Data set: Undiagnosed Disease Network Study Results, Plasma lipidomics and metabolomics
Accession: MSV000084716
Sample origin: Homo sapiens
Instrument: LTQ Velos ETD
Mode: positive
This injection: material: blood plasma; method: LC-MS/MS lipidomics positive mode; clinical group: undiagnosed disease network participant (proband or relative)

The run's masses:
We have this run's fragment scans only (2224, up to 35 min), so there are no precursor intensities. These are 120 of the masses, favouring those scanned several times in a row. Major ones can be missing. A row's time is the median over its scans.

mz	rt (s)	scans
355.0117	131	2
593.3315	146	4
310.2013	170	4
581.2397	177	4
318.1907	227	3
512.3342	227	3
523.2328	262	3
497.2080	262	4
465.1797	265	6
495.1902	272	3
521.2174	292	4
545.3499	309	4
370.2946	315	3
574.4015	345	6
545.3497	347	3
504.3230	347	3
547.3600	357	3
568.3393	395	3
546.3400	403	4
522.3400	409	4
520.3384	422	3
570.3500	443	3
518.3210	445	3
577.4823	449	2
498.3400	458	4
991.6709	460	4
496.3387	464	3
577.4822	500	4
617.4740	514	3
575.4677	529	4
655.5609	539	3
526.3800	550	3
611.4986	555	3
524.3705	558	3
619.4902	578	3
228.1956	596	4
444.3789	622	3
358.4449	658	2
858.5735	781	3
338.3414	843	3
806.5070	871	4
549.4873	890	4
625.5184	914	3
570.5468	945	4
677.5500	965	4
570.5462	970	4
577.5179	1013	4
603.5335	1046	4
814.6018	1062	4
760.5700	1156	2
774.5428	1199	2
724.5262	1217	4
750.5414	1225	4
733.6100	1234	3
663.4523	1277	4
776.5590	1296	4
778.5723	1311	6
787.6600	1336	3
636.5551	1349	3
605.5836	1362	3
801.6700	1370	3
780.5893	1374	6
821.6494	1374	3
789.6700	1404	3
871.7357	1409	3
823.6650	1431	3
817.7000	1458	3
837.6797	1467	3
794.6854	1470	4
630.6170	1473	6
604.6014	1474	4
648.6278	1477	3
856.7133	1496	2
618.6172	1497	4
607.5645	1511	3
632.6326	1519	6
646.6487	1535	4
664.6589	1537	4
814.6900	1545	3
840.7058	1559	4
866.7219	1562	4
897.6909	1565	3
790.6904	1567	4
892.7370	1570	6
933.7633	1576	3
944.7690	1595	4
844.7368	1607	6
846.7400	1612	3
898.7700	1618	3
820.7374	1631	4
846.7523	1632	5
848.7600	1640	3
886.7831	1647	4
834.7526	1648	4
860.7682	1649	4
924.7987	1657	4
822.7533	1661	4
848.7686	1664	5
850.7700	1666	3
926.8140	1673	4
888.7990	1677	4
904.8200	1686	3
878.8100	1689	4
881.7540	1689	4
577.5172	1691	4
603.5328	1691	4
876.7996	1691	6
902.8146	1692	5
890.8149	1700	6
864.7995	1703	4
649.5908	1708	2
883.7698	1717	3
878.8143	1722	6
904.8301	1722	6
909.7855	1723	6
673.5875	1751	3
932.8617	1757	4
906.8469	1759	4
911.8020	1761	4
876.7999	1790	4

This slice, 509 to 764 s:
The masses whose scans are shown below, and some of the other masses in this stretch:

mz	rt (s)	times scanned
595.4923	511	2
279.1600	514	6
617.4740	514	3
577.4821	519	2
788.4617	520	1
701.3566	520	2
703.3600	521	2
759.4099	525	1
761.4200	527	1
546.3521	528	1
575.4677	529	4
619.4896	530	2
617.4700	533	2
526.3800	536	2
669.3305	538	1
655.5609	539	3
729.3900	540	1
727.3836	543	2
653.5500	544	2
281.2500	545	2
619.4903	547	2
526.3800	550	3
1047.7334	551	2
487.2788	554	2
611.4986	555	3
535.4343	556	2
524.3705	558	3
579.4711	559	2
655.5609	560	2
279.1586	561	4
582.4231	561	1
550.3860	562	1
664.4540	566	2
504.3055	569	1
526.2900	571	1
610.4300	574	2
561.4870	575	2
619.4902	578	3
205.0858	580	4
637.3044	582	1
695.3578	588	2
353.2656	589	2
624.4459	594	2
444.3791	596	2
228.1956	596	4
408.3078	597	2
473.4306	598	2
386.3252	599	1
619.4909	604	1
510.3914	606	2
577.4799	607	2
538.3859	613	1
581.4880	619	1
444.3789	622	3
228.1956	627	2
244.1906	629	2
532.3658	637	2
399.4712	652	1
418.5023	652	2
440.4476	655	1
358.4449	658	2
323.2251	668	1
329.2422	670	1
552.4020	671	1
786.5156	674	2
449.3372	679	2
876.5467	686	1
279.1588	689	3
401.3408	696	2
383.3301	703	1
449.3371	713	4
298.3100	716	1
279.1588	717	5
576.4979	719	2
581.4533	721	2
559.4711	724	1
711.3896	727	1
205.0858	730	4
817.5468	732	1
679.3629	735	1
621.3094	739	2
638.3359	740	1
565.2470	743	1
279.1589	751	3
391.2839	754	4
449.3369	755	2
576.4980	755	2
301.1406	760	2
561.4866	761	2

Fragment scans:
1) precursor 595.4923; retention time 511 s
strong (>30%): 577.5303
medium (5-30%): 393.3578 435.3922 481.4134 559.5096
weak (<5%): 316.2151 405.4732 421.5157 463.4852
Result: Tentative composition C36H67O6+. A better scan would help confirm this. Some main peaks are unassigned, so the spectrum may be mixed.

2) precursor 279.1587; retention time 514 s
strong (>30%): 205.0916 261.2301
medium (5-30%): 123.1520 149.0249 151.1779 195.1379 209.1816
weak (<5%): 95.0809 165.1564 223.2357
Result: Tentative composition C16H23O4+. Some main peaks are unassigned, so the spectrum may be mixed.

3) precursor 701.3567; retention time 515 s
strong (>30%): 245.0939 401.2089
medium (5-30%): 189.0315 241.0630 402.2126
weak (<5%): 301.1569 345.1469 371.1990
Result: Tentative composition C35H59O10P2+. Estimated probability 0.75.
Peak assignments: 401.2089 C20H34O6P+; 245.0939 C11H18O4P+; 241.0630 C11H14O4P+; 189.0315 C7H10O4P+

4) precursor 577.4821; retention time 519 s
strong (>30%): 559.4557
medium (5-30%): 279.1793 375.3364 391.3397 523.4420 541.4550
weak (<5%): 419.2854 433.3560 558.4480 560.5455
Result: Tentative composition C36H65O5+. Some main peaks are unassigned, so the spectrum may be mixed.

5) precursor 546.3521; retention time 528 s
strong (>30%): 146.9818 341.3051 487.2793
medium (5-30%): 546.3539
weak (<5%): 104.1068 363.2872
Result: Likely the lipid LPC 18:0 (C26H54NO7P, [M+Na]+). Estimated probability 0.74.
Peak assignments: 546.3539 C26H54NNaO7P+ (precursor); 487.2793 C23H45NaO7P+ loss of C3H9N; 341.3051 C21H41O3+; 146.9818 C2H5NaO4P+

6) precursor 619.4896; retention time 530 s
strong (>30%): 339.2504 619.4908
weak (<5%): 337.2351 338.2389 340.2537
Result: Tentative composition C36H68NaO6+. Estimated probability 0.61.
Peak assignments: 619.4908 C36H68NaO6+ (precursor); 339.2504 C18H36NaO4+; 337.2351 C18H34NaO4+

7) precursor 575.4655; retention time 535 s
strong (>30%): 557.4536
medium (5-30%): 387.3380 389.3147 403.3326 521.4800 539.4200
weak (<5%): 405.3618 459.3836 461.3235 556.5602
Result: The ion is C36H63O5+. A better scan would help confirm this.

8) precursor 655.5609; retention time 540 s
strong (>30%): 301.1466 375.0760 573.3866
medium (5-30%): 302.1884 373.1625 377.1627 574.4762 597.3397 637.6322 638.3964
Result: Tentative composition C38H75N2O6+. A better scan would help confirm this.

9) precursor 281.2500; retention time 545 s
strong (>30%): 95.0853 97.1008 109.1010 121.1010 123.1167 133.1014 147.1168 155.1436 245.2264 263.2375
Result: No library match. No formula scored well.

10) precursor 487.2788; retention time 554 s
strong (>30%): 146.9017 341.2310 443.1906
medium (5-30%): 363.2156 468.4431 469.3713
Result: Tentative composition C23H45NaO7P+. A better scan would help confirm this.

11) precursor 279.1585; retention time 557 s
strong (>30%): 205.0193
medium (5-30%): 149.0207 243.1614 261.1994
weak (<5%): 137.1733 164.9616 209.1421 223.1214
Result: The ion is C16H23O4+. A better scan would help confirm this. Some main peaks are unassigned, so the spectrum may be mixed.

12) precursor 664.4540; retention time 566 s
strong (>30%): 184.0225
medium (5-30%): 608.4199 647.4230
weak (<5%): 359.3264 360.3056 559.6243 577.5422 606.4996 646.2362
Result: Tentative composition C34H67NO9P+. A better scan would help confirm this.

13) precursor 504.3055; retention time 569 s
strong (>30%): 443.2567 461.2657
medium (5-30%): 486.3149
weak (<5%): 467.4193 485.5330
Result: Tentative composition C23H48NNaO7P+.

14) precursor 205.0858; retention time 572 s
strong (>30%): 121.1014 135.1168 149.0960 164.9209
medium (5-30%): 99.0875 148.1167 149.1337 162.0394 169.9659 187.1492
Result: The ion is C12H13O3+. A better scan would help confirm this.

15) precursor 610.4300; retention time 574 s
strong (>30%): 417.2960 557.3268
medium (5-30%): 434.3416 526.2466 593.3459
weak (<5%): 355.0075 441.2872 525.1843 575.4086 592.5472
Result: The ion is C34H60NO8+. A better scan would help confirm this.

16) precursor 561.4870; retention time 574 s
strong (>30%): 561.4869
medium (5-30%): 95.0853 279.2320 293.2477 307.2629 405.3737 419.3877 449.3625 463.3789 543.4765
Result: Tentative composition C36H65O4+. This spectrum alone may not be enough to confirm it. Estimated probability 0.72.
Peak assignments: 561.4869 C36H65O4+ (precursor); 543.4765 C36H63O3+ loss of H2O; 463.3789 C29H51O4+ loss of C7H14; 449.3625 C28H49O4+; 419.3877 C28H51O2+; 405.3737 C27H49O2+; 307.2629 C20H35O2+; 293.2477 C19H33O2+; 279.2320 C18H31O2+; 95.0853 C7H11+

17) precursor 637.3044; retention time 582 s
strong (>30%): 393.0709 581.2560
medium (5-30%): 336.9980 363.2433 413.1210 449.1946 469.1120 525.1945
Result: Tentative composition C33H51O8P2+. A better scan would help confirm this.

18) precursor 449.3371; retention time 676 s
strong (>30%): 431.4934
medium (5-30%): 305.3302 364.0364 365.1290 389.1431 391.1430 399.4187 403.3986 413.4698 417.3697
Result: Tentative composition C26H45N2O4+. A better scan would help confirm this. Some main peaks are unassigned, so the spectrum may be mixed.

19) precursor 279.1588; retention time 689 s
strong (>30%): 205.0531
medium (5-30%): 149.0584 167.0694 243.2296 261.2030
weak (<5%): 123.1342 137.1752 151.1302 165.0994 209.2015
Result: The ion is C16H23O4+. A better scan would help confirm this. Some main peaks are unassigned, so the spectrum may be mixed.

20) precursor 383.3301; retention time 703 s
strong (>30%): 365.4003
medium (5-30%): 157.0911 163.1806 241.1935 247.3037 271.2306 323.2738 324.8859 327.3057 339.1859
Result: Tentative composition C27H43O+. A better scan would help confirm this.

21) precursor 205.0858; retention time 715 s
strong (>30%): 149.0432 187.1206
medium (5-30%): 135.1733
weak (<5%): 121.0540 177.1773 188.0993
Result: Likely siloxane background ion. Estimated probability 0.95.

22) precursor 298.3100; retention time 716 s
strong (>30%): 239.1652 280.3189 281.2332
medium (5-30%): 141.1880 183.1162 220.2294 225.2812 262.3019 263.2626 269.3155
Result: Tentative composition C19H40NO+. Some main peaks are unassigned, so the spectrum may be mixed.

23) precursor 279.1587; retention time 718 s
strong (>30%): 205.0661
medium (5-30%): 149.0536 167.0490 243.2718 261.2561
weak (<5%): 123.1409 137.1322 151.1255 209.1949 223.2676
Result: The ion is C16H23O4+. A better scan would help confirm this. Some main peaks are unassigned, so the spectrum may be mixed.

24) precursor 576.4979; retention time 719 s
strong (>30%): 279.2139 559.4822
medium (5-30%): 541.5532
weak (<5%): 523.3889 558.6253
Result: The ion is C36H66NO4+. A better scan would help confirm this. Some main peaks are unassigned, so the spectrum may be mixed.

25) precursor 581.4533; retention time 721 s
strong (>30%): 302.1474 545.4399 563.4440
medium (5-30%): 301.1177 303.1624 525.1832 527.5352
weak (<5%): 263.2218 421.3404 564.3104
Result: Tentative composition C36H62NaO4+. Another ion of the same compound would help confirm this. Estimated probability 0.74.
Peak assignments: 563.4440 C36H60NaO3+ loss of H2O; 302.1474 C16H23NaO4+•

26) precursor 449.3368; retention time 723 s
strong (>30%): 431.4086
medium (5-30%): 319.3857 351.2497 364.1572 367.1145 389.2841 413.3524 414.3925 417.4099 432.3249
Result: Tentative composition C26H45N2O4+. A better scan would help confirm this. Some main peaks are unassigned, so the spectrum may be mixed.

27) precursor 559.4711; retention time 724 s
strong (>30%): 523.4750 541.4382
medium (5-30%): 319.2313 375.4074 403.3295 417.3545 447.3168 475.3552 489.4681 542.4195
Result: Tentative composition C36H63O4+. A better scan would help confirm this. Some main peaks are unassigned, so the spectrum may be mixed.

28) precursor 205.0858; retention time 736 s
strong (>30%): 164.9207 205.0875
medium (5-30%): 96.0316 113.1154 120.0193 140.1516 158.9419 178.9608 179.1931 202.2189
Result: Likely inorganic or metal-containing ion. A better scan would help confirm this. Estimated probability 0.78.

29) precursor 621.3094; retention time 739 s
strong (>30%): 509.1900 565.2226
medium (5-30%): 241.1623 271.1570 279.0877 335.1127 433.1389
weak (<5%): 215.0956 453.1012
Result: The ion is C33H51O7P2+. A better scan would help confirm this. Some main peaks are unassigned, so the spectrum may be mixed.

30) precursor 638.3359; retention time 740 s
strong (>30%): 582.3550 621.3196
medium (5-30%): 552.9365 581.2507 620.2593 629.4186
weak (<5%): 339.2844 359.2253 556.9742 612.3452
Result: Tentative composition C33H54NO7P2+. Another ion of the same compound would help confirm this. Some main peaks are unassigned, so the spectrum may be mixed.

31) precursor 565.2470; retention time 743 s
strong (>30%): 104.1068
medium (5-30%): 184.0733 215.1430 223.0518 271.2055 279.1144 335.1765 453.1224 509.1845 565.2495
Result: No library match. No formula scored well. Losses from the precursor: C4H8 to 509.1845. By mass alone: 104.1068 C5H14NO+.

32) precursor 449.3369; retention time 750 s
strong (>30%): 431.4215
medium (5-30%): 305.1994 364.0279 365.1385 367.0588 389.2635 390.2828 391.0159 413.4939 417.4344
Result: Tentative composition C26H45N2O4+. A better scan would help confirm this. Some main peaks are unassigned, so the spectrum may be mixed.

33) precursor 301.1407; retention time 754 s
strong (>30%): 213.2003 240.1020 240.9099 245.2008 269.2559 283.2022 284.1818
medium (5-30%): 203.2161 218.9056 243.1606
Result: Tentative composition C16H22NaO4+. A better scan would help confirm this. Some main peaks are unassigned, so the spectrum may be mixed.

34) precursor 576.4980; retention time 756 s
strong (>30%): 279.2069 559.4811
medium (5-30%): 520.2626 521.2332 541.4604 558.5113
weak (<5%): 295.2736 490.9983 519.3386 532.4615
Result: Tentative composition C36H66NO4+. A better scan would help confirm this. Some main peaks are unassigned, so the spectrum may be mixed.

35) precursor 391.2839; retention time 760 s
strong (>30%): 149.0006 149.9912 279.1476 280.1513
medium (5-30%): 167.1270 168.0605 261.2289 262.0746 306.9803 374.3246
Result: Tentative composition C24H39O4+. A better scan would help confirm this. Some main peaks are unassigned, so the spectrum may be mixed.

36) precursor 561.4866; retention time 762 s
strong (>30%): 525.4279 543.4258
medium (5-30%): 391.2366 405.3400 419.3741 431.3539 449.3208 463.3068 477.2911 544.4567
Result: The ion is C36H65O4+. A better scan would help confirm this. Some main peaks are unassigned, so the spectrum may be mixed.

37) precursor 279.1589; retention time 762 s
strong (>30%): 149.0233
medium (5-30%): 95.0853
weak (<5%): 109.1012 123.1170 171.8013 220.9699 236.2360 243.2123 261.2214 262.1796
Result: [M+H]+ of C16H22O4; a weak lead is Dibutyl phthalate, CCCCOC(=O)c1ccccc1C(=O)OCCCC or something close to it. Estimated probability 0.51. Class: Benzene and substituted derivatives.
Peak assignments: 149.0233 C8H5O3+; 123.1170 C9H15+; 95.0853 C7H11+

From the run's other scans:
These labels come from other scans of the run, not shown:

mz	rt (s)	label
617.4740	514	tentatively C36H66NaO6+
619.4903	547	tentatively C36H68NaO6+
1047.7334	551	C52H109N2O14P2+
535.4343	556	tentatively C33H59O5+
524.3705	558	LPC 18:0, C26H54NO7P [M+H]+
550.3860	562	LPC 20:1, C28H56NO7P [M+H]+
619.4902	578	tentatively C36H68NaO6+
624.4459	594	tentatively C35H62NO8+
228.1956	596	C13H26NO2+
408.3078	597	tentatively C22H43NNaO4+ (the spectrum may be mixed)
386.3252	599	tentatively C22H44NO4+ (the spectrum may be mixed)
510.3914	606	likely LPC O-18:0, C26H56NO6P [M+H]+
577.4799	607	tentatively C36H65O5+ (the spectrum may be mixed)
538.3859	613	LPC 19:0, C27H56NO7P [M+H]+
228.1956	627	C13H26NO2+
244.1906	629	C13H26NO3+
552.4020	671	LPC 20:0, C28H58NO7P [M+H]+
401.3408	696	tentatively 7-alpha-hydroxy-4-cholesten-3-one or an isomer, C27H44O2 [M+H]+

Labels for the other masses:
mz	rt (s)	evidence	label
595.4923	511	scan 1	tentatively C36H67O6+ (the spectrum may be mixed)
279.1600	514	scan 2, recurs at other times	tentatively C16H23O4+ (the spectrum may be mixed) (perhaps background, or a peak's tail)
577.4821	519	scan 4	tentatively C36H65O5+ (the spectrum may be mixed)
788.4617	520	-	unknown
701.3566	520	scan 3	tentatively C35H59O10P2+
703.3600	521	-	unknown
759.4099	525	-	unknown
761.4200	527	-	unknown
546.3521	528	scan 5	likely LPC 18:0, C26H54NO7P [M+Na]+
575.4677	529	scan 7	probably C36H63O5+
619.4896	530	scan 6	tentatively C36H68NaO6+
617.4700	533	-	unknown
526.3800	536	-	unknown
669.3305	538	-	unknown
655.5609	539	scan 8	tentatively C38H75N2O6+
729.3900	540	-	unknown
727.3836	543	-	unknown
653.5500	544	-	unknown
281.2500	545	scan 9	unknown
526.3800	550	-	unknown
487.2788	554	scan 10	tentatively C23H45NaO7P+
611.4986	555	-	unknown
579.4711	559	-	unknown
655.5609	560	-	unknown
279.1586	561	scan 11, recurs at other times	probably C16H23O4+ (the spectrum may be mixed) (perhaps background, or a peak's tail)
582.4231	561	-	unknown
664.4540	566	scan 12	tentatively C34H67NO9P+
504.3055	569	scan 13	tentatively C23H48NNaO7P+
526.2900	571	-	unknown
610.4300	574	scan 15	probably C34H60NO8+
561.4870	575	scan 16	tentatively C36H65O4+
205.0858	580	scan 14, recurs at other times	probably C12H13O3+ (perhaps background, or a peak's tail)
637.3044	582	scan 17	tentatively C33H51O8P2+
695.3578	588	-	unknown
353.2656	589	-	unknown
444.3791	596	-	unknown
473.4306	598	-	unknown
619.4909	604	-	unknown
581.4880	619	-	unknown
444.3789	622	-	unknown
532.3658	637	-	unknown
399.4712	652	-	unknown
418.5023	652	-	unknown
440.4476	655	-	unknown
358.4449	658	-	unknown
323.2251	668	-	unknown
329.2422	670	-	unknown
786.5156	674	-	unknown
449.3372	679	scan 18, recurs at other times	tentatively C26H45N2O4+ (the spectrum may be mixed) (perhaps background, or a peak's tail)
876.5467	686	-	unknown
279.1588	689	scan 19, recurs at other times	probably C16H23O4+ (the spectrum may be mixed) (perhaps background, or a peak's tail)
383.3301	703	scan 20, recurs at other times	tentatively C27H43O+ (perhaps background, or a peak's tail)
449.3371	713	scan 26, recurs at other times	tentatively C26H45N2O4+ (the spectrum may be mixed) (perhaps background, or a peak's tail)
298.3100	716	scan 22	tentatively C19H40NO+ (the spectrum may be mixed)
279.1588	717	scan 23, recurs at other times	probably C16H23O4+ (the spectrum may be mixed) (perhaps background, or a peak's tail)
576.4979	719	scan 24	probably C36H66NO4+ (the spectrum may be mixed)
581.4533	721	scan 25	tentatively C36H62NaO4+
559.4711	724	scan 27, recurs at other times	tentatively C36H63O4+ (the spectrum may be mixed) (perhaps background, or a peak's tail)
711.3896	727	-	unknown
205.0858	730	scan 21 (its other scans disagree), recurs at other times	probably a siloxane background ion (perhaps background, or a peak's tail)
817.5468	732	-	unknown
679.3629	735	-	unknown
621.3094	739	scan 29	probably C33H51O7P2+ (the spectrum may be mixed)
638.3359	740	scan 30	tentatively C33H54NO7P2+ (the spectrum may be mixed)
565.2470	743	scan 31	unknown
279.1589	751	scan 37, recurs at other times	tentatively Dibutyl phthalate or an isomer, C16H22O4 [M+H]+, usually a lab contaminant (perhaps background, or a peak's tail)
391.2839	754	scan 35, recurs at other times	tentatively C24H39O4+ (the spectrum may be mixed) (perhaps background, or a peak's tail)
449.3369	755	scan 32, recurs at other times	tentatively C26H45N2O4+ (the spectrum may be mixed) (perhaps background, or a peak's tail)
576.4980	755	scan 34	tentatively C36H66NO4+ (the spectrum may be mixed)
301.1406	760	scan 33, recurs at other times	tentatively C16H22NaO4+ (the spectrum may be mixed) (perhaps background, or a peak's tail)
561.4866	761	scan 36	probably C36H65O4+ (the spectrum may be mixed)